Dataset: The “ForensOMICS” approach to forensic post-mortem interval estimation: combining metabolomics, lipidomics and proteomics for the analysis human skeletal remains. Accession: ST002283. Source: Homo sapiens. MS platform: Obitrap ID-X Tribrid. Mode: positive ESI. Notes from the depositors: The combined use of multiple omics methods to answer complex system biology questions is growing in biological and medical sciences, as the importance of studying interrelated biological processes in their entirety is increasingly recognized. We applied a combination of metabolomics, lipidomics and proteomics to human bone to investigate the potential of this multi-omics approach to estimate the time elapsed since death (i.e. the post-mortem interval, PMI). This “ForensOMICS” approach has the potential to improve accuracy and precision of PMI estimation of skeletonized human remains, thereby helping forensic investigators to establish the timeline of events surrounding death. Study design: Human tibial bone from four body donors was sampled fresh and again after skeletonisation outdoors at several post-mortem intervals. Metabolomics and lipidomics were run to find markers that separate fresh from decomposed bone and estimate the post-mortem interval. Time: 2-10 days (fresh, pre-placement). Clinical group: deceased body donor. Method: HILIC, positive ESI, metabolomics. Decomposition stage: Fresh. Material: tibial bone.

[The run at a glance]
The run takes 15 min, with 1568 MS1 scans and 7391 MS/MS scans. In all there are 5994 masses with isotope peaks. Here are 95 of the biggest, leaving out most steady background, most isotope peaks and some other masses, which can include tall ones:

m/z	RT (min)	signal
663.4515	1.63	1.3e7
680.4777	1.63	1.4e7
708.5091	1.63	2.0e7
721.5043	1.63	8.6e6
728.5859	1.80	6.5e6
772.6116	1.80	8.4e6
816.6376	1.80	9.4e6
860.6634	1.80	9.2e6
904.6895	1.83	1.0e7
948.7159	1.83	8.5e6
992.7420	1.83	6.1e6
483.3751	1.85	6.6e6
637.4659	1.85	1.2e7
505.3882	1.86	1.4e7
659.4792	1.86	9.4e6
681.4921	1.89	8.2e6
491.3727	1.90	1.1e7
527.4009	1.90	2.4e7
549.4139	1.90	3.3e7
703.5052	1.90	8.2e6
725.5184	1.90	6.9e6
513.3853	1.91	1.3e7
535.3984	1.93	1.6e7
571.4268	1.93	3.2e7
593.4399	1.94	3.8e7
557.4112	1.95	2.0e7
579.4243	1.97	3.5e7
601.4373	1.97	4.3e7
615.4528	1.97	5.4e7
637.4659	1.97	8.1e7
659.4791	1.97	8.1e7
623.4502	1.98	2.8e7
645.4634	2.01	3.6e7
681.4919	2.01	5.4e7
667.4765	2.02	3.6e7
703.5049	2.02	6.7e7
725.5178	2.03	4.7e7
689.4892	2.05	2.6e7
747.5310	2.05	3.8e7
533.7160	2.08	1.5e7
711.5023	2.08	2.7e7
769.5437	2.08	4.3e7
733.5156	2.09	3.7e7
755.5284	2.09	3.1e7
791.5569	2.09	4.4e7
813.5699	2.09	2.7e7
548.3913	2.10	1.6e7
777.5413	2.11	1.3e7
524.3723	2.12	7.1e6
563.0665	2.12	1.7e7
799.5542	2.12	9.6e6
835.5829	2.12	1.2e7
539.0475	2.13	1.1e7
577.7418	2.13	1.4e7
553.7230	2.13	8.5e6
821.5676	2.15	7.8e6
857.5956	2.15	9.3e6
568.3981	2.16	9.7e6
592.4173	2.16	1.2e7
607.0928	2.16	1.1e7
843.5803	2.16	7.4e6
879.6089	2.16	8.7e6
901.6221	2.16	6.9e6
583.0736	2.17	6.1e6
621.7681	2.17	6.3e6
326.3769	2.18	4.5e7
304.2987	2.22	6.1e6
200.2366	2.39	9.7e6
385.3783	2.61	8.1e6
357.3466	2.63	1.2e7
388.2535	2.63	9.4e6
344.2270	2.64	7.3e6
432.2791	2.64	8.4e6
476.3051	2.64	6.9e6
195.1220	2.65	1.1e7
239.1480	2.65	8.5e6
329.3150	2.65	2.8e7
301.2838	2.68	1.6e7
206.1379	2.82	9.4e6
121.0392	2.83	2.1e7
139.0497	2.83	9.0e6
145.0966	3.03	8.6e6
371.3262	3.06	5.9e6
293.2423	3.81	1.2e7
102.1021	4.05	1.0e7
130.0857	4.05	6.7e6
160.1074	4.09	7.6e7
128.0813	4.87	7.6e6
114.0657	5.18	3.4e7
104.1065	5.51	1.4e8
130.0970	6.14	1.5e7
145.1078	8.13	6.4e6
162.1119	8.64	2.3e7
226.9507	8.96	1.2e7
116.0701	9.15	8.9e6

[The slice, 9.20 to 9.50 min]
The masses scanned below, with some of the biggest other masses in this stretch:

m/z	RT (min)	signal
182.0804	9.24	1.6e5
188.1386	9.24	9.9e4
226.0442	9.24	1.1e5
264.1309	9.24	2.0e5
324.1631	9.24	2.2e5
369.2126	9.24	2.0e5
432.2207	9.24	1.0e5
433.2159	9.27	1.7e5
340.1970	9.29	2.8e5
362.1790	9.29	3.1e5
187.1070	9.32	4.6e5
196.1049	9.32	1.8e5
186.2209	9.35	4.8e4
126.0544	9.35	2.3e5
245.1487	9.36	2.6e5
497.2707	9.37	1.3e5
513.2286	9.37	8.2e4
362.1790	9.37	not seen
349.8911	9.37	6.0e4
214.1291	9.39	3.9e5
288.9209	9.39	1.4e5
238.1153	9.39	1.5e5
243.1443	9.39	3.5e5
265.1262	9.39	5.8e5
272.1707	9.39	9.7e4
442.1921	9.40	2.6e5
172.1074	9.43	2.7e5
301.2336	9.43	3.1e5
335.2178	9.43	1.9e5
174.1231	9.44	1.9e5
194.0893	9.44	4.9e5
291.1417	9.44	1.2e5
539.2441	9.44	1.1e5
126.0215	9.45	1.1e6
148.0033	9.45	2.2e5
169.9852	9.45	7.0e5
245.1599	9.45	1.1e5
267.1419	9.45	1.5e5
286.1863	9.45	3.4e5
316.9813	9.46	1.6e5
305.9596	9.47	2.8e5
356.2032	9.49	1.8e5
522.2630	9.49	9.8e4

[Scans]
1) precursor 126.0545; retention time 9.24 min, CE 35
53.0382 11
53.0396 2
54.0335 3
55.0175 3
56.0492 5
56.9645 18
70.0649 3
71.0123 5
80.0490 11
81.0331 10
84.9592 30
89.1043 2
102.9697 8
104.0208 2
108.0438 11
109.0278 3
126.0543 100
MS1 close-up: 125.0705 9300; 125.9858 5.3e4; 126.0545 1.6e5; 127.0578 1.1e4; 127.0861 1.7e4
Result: The ion is C6H8NO2+. Possibly formed in the source.
Assigned peaks: 53.0382 = C4H5+ (C2H3NO2 lost); 54.0335 = C3H4N+ (C3H4O2 lost); 55.0175 = C3H3O+ (C3H5NO lost); 56.0492 = C3H6N+ (C3H2O2 lost); 70.0649 = C4H8N+ (C2O2 lost); 71.0123 = C3H3O2+ (C3H5N lost); 80.0490 = C5H6N+ (CH2O2 lost); 81.0331 = C5H5O+ (CH3NO lost); 108.0438 = C6H6NO+ (H2O lost); 109.0278 = C6H5O2+ (NH3 lost); 126.0543 = precursor

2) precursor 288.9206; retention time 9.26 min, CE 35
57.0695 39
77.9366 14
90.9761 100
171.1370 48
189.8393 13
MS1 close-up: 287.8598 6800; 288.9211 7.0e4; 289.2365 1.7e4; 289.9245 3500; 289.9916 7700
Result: Formula: undetermined. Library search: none.

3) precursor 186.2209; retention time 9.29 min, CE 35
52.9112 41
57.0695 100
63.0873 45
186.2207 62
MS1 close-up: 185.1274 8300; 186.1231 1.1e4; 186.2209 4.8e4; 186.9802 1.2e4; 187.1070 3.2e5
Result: The ion is C12H28N+. Likely class: Organonitrogen compounds.
Assigned peaks: 57.0695 = C4H9+ (C8H19N lost); 186.2207 = precursor

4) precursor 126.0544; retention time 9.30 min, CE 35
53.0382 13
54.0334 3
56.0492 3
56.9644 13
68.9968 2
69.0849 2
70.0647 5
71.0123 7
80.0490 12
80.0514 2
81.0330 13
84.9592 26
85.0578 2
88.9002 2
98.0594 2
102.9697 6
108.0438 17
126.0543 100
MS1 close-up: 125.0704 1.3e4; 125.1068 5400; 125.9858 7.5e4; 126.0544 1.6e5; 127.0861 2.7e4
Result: The ion is C6H8NO2+. Possibly formed in the source.
Assigned peaks: 53.0382 = C4H5+ (C2H3NO2 lost); 54.0334 = C3H4N+ (C3H4O2 lost); 56.0492 = C3H6N+ (C3H2O2 lost); 68.9968 = C3HO2+ (C3H7N lost); 70.0647 = C4H8N+ (C2O2 lost); 71.0123 = C3H3O2+ (C3H5N lost); 80.0490 = C5H6N+ (CH2O2 lost); 81.0330 = C5H5O+ (CH3NO lost); 98.0594 = C5H8NO+ (CO lost); 108.0438 = C6H6NO+ (H2O lost); 126.0543 = precursor

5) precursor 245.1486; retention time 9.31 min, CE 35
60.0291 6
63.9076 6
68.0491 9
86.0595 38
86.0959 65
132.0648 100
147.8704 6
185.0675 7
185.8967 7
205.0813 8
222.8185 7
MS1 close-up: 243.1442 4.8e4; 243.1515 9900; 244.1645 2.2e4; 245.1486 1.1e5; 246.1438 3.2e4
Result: Tentatively CC(C)CC(N)C(=O)N1CC(O)CC1C(=O)O or a related isomer (C11H20N2O4, [M+H]+). Likely class: Carboxylic acids and derivatives.
Assigned peaks: 68.0491 = C4H6N+ (C7H15NO4 lost); 86.0595 = C4H8NO+ (C7H13NO3 lost); 86.0959 = C5H12N+ (C6H9NO4 lost); 132.0648 = C5H10NO3+ (C6H11NO lost)

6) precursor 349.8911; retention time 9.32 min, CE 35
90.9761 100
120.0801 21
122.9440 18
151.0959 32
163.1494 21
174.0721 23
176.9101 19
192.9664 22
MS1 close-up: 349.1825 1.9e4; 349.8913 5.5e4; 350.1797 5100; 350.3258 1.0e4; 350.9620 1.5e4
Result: Reads as inorganic or metal-containing ion. A better scan would help confirm this.

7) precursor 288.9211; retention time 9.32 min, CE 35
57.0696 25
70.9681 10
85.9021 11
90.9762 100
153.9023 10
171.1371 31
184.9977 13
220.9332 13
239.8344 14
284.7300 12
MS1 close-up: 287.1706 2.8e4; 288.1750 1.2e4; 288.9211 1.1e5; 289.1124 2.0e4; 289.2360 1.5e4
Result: Formula: undetermined. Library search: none.

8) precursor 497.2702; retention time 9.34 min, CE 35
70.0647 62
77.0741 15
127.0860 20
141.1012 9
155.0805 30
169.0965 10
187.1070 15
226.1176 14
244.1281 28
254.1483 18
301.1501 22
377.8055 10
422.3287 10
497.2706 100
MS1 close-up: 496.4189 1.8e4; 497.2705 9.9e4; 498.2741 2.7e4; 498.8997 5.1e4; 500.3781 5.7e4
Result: C22H37N6O7+; most likely C22H36N6O7 as [M+H]+. No structure assigned. Likely class: Polypeptides.
Assigned peaks: 70.0647 = C4H8N+; 127.0860 = C6H11N2O+; 141.1012 = C7H13N2O+; 155.0805 = C7H11N2O2+; 169.0965 = C8H13N2O2+; 187.1070 = C8H15N2O3+; 226.1176 = C10H16N3O3+; 244.1281 = C10H18N3O4+; 254.1483 = C12H20N3O3+; 301.1501 = C14H23NO6+•; 497.2706 = precursor

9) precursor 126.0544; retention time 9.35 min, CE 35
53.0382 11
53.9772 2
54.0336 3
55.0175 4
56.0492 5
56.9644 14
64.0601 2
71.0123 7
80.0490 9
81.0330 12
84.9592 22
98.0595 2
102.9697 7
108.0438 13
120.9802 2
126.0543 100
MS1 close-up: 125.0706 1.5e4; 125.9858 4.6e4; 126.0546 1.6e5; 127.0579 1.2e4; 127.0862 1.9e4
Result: The ion is C6H8NO2+. Possibly formed in the source.
Assigned peaks: 53.0382 = C4H5+ (C2H3NO2 lost); 54.0336 = C3H4N+ (C3H4O2 lost); 55.0175 = C3H3O+ (C3H5NO lost); 56.0492 = C3H6N+ (C3H2O2 lost); 71.0123 = C3H3O2+ (C3H5N lost); 80.0490 = C5H6N+ (CH2O2 lost); 81.0330 = C5H5O+ (CH3NO lost); 98.0595 = C5H8NO+ (CO lost); 108.0438 = C6H6NO+ (H2O lost); 126.0543 = precursor

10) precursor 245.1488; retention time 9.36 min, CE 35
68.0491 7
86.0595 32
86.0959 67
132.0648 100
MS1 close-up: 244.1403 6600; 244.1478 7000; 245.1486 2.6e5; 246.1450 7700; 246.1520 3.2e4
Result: [M+H]+ of C11H20N2O4; probably CC(C)CC(N)C(=O)N1CC(O)CC1C(=O)O or a near isomer. Likely class: Carboxylic acids and derivatives.
Assigned peaks: 68.0491 = C4H6N+ (C7H15NO4 lost); 86.0595 = C4H8NO+ (C7H13NO3 lost); 86.0959 = C5H12N+ (C6H9NO4 lost); 132.0648 = C5H10NO3+ (C6H11NO lost)

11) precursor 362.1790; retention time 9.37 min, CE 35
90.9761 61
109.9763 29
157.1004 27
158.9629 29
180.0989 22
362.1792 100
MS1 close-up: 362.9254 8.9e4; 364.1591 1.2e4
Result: Ion formula probably C15H25N5NaO4+. A better scan would help confirm this.

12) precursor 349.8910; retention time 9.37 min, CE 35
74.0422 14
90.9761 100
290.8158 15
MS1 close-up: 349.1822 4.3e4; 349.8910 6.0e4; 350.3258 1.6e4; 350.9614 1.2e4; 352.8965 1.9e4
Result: Reads as inorganic or metal-containing ion. A better scan would help confirm this.

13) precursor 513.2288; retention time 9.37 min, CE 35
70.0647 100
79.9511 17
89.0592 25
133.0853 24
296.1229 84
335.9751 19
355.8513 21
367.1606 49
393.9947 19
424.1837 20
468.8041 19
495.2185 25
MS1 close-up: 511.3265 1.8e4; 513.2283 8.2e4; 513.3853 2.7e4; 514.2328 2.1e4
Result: Ion formula probably C21H33N6O9+.
Assigned peaks: 70.0647 = C4H8N+; 89.0592 = C4H9O2+; 133.0853 = C6H13O3+; 296.1229 = C13H18N3O5+; 367.1606 = C18H25NO7+•; 424.1837 = C21H24N6O4+•; 495.2185 = C21H31N6O8+ (H2O lost)

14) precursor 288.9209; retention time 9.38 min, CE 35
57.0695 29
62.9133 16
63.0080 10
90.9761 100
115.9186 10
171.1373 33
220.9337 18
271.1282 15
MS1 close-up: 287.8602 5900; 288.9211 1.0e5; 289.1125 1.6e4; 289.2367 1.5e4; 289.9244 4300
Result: Formula: undetermined. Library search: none.

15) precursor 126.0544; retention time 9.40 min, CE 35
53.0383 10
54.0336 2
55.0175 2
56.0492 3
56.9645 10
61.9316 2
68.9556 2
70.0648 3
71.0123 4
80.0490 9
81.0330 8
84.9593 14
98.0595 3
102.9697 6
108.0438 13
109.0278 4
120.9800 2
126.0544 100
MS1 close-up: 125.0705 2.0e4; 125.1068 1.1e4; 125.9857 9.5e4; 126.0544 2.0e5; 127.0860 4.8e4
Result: C6H8NO2+; most likely C6H7NO2 as [M+H]+. No structure assigned.
Assigned peaks: 53.0383 = C4H5+ (C2H3NO2 lost); 54.0336 = C3H4N+ (C3H4O2 lost); 55.0175 = C3H3O+ (C3H5NO lost); 56.0492 = C3H6N+ (C3H2O2 lost); 70.0648 = C4H8N+ (C2O2 lost); 71.0123 = C3H3O2+ (C3H5N lost); 80.0490 = C5H6N+ (CH2O2 lost); 81.0330 = C5H5O+ (CH3NO lost); 98.0595 = C5H8NO+ (CO lost); 108.0438 = C6H6NO+ (H2O lost); 109.0278 = C6H5O2+ (NH3 lost); 126.0544 = precursor
Structure candidates for C6H7NO2 [M+H]+, most likely first: 7-methyl-4H-1,4-oxazepin-5-one, CC1=CC(=O)NC=CO1 9%; 2-methyl-4H-1,4-oxazepin-5-one, CC1=CNC(=O)C=CO1 6%; Cc1occc(=O)c1N (in silico) 4%; 2-methyl-1,4-oxazepin-6-ol, CC1=CN=CC(O)=CO1 3%; Cc1c(N)occc1=O (in silico) 3%; none of these 75%

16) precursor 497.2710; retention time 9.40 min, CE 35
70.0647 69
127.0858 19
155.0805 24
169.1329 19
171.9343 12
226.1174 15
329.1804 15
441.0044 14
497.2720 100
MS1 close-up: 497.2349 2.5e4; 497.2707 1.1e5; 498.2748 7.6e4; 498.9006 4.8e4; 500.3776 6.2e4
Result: Formula: undetermined. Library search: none.

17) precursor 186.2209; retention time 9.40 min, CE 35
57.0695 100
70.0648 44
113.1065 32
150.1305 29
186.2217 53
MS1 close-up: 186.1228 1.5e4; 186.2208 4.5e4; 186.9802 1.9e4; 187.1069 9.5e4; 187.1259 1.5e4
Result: The ion is C12H28N+.

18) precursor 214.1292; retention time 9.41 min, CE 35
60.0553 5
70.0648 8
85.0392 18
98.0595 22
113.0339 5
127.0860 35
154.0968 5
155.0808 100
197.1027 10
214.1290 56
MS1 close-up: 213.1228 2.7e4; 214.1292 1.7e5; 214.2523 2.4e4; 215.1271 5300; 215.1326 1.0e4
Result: C8H16N5O2+; most likely C8H15N5O2 as [M+H]+. No structure assigned. Likely class: Carboxylic acids and derivatives.
Assigned peaks: 70.0648 = C4H8N+ (C4H8N4O2 lost); 85.0392 = C3H5N2O+ (C5H11N3O lost); 98.0595 = C5H8NO+ (C3H8N4O lost); 113.0339 = C4H5N2O2+ (C4H11N3 lost); 127.0860 = C6H11N2O+ (C2H5N3O lost); 154.0968 = C7H12N3O+ (CH4N2O lost); 155.0808 = C7H11N2O2+ (CH5N3 lost); 197.1027 = C8H13N4O2+ (NH3 lost); 214.1290 = precursor
Structure candidates for C8H15N5O2 [M+H]+, most likely first: 2-[3-[(2S)-3,6-dioxopiperazin-2-yl]propyl]guanidine, NC(N)=NCCCC1NC(=O)CNC1=O 46%; none of these 54%

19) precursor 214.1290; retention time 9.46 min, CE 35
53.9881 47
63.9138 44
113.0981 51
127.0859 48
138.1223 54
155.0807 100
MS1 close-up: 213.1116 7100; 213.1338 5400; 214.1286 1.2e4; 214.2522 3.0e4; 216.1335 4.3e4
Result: The ion is C8H16N5O2+. A better scan would help confirm this. The spectrum may be mixed.

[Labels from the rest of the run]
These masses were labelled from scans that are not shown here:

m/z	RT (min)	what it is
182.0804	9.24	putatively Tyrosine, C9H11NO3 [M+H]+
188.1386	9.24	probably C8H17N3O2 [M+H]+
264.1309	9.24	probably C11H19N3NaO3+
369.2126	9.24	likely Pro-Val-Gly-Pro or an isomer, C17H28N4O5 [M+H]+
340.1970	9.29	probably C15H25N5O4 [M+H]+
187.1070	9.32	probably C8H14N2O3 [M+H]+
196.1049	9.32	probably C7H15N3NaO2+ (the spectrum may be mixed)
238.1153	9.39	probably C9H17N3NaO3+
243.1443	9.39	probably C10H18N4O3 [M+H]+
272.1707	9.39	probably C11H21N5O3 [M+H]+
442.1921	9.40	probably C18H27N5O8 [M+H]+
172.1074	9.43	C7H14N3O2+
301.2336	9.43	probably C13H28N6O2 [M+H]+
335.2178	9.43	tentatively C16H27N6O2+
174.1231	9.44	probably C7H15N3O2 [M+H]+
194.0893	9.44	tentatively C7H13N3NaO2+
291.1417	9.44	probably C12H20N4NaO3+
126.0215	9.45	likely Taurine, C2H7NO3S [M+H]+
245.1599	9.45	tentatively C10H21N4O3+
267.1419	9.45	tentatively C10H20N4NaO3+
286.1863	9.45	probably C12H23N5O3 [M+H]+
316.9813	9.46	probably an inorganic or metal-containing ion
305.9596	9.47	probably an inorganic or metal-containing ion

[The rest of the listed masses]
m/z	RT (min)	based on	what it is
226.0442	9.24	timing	probably [M+2Na-H]+ of the molecule that gives 182.0804 (putatively Tyrosine)
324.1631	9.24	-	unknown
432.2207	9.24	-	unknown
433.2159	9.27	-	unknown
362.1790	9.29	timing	probably [M+Na]+ of the molecule that gives 340.1970 (C15H25N5O4)
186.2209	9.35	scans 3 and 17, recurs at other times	C12H28N+ (perhaps background, or a peak's tail)
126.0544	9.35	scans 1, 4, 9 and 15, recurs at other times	probably C6H7NO2 [M+H]+ (perhaps background, or a peak's tail)
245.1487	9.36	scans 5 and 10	likely CC(C)CC(N)C(=O)N1CC(O)CC1C(=O)O or an isomer, C11H20N2O4 [M+H]+
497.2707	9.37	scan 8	probably C22H36N6O7 [M+H]+
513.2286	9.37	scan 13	tentatively C21H33N6O9+
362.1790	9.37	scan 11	tentatively C15H25N5NaO4+ (not in the survey scan, so doubtful)
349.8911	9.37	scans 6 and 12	probably an inorganic or metal-containing ion
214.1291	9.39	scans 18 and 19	probably C8H15N5O2 [M+H]+
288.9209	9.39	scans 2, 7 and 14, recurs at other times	unknown (perhaps background, or a peak's tail)
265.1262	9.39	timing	probably [M+Na]+ of the molecule that gives 243.1443 (C10H18N4O3)
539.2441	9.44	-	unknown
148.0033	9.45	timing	probably [M+Na]+ of the molecule that gives 126.0215 (likely Taurine)
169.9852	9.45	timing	probably [M+2Na-H]+ of the molecule that gives 126.0215 (likely Taurine)
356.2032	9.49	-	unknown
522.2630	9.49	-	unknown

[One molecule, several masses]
- At 9.24 min, 2 masses probably come from one molecule, putatively Tyrosine (C9H11NO3): 182.0804 [M+H]+ and 226.0442 [M+2Na-H]+.
- At 9.29 min, 2 masses probably come from one molecule, C15H25N5O4: 340.1970 [M+H]+ and 362.1790 [M+Na]+.
- At 9.39 min, 2 masses probably come from one molecule, C10H18N4O3: 243.1443 [M+H]+ and 265.1262 [M+Na]+.
- At 9.45 min, 3 masses probably come from one molecule, likely Taurine (C2H7NO3S): 126.0215 [M+H]+, 148.0033 [M+Na]+ and 169.9852 [M+2Na-H]+.